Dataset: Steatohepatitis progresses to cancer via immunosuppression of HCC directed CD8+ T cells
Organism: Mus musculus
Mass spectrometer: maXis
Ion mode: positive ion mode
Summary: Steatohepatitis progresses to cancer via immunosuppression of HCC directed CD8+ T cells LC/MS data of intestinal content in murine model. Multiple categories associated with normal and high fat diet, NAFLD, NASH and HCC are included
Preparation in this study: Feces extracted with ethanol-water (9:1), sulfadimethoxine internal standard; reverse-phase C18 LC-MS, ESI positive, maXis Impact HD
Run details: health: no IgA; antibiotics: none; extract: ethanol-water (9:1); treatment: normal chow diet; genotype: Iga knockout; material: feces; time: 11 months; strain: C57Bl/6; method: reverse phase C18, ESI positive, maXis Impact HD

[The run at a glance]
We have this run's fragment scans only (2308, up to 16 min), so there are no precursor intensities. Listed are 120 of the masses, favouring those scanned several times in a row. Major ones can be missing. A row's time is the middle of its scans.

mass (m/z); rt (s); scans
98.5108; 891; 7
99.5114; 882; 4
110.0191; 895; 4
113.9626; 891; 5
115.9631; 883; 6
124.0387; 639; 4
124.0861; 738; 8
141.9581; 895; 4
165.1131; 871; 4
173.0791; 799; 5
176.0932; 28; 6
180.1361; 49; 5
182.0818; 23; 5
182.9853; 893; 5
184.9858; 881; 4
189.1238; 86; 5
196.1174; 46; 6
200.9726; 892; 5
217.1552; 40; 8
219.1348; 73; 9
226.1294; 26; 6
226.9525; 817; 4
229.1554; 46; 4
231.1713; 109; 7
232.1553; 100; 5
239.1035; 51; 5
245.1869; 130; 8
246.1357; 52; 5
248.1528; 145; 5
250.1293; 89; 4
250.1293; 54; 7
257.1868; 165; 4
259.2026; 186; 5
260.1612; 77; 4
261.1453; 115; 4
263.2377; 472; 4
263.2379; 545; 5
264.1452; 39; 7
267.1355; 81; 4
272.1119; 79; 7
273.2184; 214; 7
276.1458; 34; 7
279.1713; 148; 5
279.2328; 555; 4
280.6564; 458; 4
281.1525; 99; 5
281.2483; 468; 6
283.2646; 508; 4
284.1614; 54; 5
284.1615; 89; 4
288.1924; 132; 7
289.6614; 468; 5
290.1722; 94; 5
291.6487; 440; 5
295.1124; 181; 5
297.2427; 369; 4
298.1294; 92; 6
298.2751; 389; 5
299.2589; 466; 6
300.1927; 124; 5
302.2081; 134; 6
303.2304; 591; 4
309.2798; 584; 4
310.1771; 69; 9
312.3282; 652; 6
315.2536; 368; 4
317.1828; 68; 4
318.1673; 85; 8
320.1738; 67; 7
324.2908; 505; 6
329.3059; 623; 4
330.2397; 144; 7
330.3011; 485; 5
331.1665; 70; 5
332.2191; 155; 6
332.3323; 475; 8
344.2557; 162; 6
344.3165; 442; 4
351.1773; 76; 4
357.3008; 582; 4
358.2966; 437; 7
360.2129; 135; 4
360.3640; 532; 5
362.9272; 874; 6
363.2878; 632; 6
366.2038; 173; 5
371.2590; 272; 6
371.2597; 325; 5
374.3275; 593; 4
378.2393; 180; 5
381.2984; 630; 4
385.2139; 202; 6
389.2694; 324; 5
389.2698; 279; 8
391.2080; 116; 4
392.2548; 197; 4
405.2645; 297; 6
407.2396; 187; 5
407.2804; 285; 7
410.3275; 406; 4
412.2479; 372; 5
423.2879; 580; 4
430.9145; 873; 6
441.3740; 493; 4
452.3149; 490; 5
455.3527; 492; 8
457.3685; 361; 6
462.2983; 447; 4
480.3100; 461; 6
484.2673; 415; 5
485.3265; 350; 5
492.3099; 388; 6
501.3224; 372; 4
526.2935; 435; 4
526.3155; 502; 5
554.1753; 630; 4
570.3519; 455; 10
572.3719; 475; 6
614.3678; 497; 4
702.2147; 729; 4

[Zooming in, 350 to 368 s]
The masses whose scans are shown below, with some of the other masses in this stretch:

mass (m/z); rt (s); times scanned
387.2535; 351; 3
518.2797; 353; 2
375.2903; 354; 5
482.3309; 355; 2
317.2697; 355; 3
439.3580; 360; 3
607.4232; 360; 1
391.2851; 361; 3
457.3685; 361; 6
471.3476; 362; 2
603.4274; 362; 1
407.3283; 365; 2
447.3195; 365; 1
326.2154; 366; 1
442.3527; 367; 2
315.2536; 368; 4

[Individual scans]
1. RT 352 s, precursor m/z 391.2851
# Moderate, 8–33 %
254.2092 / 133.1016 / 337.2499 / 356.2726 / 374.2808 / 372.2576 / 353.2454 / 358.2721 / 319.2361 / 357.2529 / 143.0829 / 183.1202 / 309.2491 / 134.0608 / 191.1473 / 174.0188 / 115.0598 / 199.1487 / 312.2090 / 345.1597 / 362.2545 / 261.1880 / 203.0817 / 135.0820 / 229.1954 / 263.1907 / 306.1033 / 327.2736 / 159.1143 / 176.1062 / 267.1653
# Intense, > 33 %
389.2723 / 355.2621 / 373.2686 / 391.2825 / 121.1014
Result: Ion formula C24H39O4+; adduct and structure open.

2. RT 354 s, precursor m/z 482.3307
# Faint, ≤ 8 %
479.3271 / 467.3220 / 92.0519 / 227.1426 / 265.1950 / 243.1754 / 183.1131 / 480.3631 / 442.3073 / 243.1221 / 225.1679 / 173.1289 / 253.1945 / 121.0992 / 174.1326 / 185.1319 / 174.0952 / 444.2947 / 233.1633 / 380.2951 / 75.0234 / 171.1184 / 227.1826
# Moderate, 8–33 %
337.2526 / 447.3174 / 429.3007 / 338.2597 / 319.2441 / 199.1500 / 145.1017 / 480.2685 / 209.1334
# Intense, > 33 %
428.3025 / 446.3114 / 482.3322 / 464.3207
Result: Ion formula C27H48NO4S+; adduct and structure open. A better scan would help confirm this.

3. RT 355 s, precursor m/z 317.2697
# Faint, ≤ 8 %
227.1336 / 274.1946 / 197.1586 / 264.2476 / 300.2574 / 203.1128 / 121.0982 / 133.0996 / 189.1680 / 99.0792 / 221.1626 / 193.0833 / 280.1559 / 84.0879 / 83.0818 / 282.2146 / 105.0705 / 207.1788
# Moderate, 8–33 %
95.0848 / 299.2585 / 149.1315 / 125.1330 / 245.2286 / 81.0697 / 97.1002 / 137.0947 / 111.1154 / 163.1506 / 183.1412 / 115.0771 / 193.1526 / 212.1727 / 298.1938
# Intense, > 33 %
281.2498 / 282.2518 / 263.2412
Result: Ion formula C18H37O4+; adduct and structure open. A better scan would help confirm this.

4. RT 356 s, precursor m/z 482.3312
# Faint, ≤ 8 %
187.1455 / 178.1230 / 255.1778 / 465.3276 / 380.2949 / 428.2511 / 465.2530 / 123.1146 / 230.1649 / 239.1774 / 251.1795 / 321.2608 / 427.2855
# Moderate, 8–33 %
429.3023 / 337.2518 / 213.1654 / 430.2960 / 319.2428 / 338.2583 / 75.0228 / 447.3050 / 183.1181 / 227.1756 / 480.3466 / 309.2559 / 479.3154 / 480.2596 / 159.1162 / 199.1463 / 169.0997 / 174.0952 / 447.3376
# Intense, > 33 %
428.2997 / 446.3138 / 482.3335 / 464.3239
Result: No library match. Formula: undetermined. Losses from the precursor: 3 H2O to 428.2997. Low-mass fragments fit 159.1162 C12H15+.

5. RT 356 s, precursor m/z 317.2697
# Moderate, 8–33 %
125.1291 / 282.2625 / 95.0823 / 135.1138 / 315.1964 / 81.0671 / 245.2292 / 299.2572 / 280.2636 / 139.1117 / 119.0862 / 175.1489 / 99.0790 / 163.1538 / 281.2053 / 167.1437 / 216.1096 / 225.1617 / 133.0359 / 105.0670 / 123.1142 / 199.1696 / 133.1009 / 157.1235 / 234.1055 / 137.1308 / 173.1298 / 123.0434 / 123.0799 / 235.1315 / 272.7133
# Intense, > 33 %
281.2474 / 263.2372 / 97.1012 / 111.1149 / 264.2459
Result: Ion formula C18H37O4+; adduct and structure open. Much of the strong signal is not assigned to this ion.

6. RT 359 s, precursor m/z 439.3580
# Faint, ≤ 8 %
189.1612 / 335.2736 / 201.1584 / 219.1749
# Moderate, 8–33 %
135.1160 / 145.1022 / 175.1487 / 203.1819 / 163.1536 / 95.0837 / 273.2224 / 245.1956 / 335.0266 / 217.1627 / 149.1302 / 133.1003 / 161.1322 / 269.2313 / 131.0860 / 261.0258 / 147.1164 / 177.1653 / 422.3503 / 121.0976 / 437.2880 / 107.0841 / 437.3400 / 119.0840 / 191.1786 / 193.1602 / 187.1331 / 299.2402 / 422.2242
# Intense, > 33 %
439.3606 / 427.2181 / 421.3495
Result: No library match. Formula: undetermined. Low-mass fragments fit 161.1322 C12H17+, 147.1164 C11H15+, 135.1160 C10H15+, 133.1003 C10H13+, 131.0860 C10H11+.

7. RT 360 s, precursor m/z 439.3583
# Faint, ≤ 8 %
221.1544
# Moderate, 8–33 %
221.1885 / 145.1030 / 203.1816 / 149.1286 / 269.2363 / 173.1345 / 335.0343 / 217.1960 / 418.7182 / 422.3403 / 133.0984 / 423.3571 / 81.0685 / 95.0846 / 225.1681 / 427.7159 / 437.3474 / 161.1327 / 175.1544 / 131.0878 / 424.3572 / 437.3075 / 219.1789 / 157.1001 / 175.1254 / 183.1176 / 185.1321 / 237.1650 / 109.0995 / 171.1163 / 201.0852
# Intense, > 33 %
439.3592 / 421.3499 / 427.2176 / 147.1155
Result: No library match. Formula: undetermined. Low-mass fragments fit 171.1163 C13H15+, 161.1327 C12H17+, 157.1001 C12H13+, 95.0846 C7H11+.

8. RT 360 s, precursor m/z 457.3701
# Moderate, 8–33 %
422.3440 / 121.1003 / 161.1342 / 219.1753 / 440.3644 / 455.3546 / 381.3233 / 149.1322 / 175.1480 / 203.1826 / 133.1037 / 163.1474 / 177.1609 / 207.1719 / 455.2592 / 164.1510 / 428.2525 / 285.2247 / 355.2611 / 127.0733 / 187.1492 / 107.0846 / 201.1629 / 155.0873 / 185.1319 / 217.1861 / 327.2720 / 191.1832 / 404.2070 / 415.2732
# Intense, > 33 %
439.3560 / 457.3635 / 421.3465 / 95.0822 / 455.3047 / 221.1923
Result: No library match. Formula: undetermined. Losses from the precursor: 2 H2O to 421.3465. Low-mass fragments fit 163.1474 C12H19+, 149.1322 C11H17+, 121.1003 C9H13+, 107.0846 C8H11+.

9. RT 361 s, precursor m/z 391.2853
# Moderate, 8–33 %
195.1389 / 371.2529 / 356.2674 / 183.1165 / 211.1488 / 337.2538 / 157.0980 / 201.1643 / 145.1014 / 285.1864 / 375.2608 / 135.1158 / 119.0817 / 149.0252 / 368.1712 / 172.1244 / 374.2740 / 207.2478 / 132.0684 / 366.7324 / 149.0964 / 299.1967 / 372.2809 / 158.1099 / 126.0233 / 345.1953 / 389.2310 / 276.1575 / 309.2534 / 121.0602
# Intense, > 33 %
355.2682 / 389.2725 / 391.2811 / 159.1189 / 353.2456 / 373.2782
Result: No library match. Formula: undetermined. Losses from the precursor: 3 H2O to 337.2538. Low-mass fragments fit 149.0964 C10H13O+, 145.1014 C11H13+, 135.1158 C10H15+.

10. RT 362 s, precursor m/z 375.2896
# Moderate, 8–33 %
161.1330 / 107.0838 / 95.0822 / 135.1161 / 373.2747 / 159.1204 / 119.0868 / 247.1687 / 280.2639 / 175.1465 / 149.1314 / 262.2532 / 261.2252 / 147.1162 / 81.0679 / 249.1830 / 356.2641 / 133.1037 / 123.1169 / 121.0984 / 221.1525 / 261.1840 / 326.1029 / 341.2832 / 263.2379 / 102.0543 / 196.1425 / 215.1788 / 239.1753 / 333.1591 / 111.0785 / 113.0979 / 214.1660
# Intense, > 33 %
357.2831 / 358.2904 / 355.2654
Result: Ion formula C24H39O3+; adduct and structure open.

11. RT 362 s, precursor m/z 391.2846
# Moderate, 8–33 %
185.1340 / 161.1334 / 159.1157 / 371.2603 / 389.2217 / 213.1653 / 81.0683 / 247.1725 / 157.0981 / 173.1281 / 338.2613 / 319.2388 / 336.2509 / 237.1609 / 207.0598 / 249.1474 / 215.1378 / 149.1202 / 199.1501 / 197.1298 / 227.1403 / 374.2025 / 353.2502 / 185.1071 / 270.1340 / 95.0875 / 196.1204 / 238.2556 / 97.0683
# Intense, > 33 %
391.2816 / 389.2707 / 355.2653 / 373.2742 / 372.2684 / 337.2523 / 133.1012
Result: Ion formula C24H39O4+; adduct and structure open.

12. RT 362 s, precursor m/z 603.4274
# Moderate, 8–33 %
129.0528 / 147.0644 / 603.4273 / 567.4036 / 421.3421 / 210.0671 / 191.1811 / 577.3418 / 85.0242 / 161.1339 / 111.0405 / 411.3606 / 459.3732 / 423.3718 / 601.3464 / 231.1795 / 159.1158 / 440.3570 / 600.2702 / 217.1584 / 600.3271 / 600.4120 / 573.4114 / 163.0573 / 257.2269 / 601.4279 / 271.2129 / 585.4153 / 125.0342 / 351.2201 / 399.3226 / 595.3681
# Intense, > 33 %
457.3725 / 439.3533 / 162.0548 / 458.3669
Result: Tentative composition C36H59O7+. A better scan would help confirm this. Much of the strong signal is not assigned to this ion.

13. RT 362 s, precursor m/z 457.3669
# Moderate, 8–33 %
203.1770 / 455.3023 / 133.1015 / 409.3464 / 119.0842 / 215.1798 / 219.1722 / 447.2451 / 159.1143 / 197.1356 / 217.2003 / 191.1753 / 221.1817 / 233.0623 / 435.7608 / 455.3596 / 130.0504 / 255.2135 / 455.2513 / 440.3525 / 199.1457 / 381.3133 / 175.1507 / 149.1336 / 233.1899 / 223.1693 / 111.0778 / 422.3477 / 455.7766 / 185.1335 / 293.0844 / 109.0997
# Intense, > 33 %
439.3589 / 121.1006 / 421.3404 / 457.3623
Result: Tentative composition C30H49O3+.

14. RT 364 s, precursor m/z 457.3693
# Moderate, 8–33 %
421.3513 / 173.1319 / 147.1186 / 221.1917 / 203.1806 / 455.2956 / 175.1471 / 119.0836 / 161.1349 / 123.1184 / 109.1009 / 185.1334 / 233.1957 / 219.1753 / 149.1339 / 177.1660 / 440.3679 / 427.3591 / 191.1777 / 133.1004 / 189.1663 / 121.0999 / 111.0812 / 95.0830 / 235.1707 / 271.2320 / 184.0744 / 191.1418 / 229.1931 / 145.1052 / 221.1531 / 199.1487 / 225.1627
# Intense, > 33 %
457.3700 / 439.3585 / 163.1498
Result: Ion formula C30H49O3+; adduct and structure open. A better scan would help confirm this.

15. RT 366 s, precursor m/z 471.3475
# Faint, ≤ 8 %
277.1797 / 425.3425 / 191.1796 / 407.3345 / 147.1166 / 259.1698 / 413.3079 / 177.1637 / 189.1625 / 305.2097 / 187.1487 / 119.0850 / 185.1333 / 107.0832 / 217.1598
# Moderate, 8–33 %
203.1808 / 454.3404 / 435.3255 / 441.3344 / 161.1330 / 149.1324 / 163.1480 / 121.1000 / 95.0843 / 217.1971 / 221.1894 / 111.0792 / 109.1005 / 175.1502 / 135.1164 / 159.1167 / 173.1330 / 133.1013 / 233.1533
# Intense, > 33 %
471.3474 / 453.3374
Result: Likely formula C30H46O4 ([M+H]+, ion C30H47O4+). Confidence 0.90.
Peak formulas, by exact mass: 109.1005 = C8H13+ | 119.0850 = C9H11+ | 133.1013 = C10H13+ | 135.1164 = C10H15+ | 147.1166 = C11H15+ | 149.1324 = C11H17+ | 159.1167 = C12H15+ | 161.1330 = C12H17+ | 163.1480 = C12H19+ | 173.1330 = C13H17+ | 177.1637 = C13H21+ | 185.1333 = C14H17+ | 187.1487 = C14H19+ | 189.1625 = C14H21+ | 191.1796 = C14H23+ | 221.1894 = C15H25O+ | 233.1533 = C15H21O2+ | 259.1698 = C17H23O2+ | 277.1797 = C17H25O3+ | 305.2097 = C19H29O3+ | 425.3425 = C29H45O2+ loss of CH2O2 | 435.3255 = C30H43O2+ loss of 2 H2O | 441.3344 = C29H45O3+ loss of CH2O | 453.3374 = C30H45O3+ loss of H2O | 471.3474 = C30H47O4+ (precursor)

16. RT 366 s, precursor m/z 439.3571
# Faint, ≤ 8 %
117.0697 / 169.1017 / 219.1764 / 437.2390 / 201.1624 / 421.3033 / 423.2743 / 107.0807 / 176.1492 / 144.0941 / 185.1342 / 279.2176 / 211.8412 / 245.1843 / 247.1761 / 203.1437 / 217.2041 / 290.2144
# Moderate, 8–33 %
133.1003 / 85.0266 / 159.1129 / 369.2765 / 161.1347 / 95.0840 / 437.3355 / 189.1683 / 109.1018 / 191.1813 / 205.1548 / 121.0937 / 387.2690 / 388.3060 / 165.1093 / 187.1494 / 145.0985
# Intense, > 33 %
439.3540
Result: Tentative composition C30H47O2+.

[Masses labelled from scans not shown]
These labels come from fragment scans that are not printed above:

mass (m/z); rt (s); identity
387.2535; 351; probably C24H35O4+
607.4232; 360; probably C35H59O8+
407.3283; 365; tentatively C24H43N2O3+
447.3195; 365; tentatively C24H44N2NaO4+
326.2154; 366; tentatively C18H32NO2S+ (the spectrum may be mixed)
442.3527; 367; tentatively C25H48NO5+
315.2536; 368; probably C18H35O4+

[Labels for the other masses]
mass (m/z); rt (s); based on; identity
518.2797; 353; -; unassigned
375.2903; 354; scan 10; probably C24H39O3+
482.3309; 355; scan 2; probably C27H48NO4S+
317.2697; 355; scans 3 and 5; probably C18H37O4+
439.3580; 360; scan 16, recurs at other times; tentatively C30H47O2+ (perhaps background, or a peak's tail)
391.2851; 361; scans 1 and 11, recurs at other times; probably C24H39O4+ (perhaps background, or a peak's tail)
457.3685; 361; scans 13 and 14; tentatively C30H49O3+
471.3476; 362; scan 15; probably C30H46O4 [M+H]+
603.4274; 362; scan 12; tentatively C36H59O7+ (the spectrum may be mixed)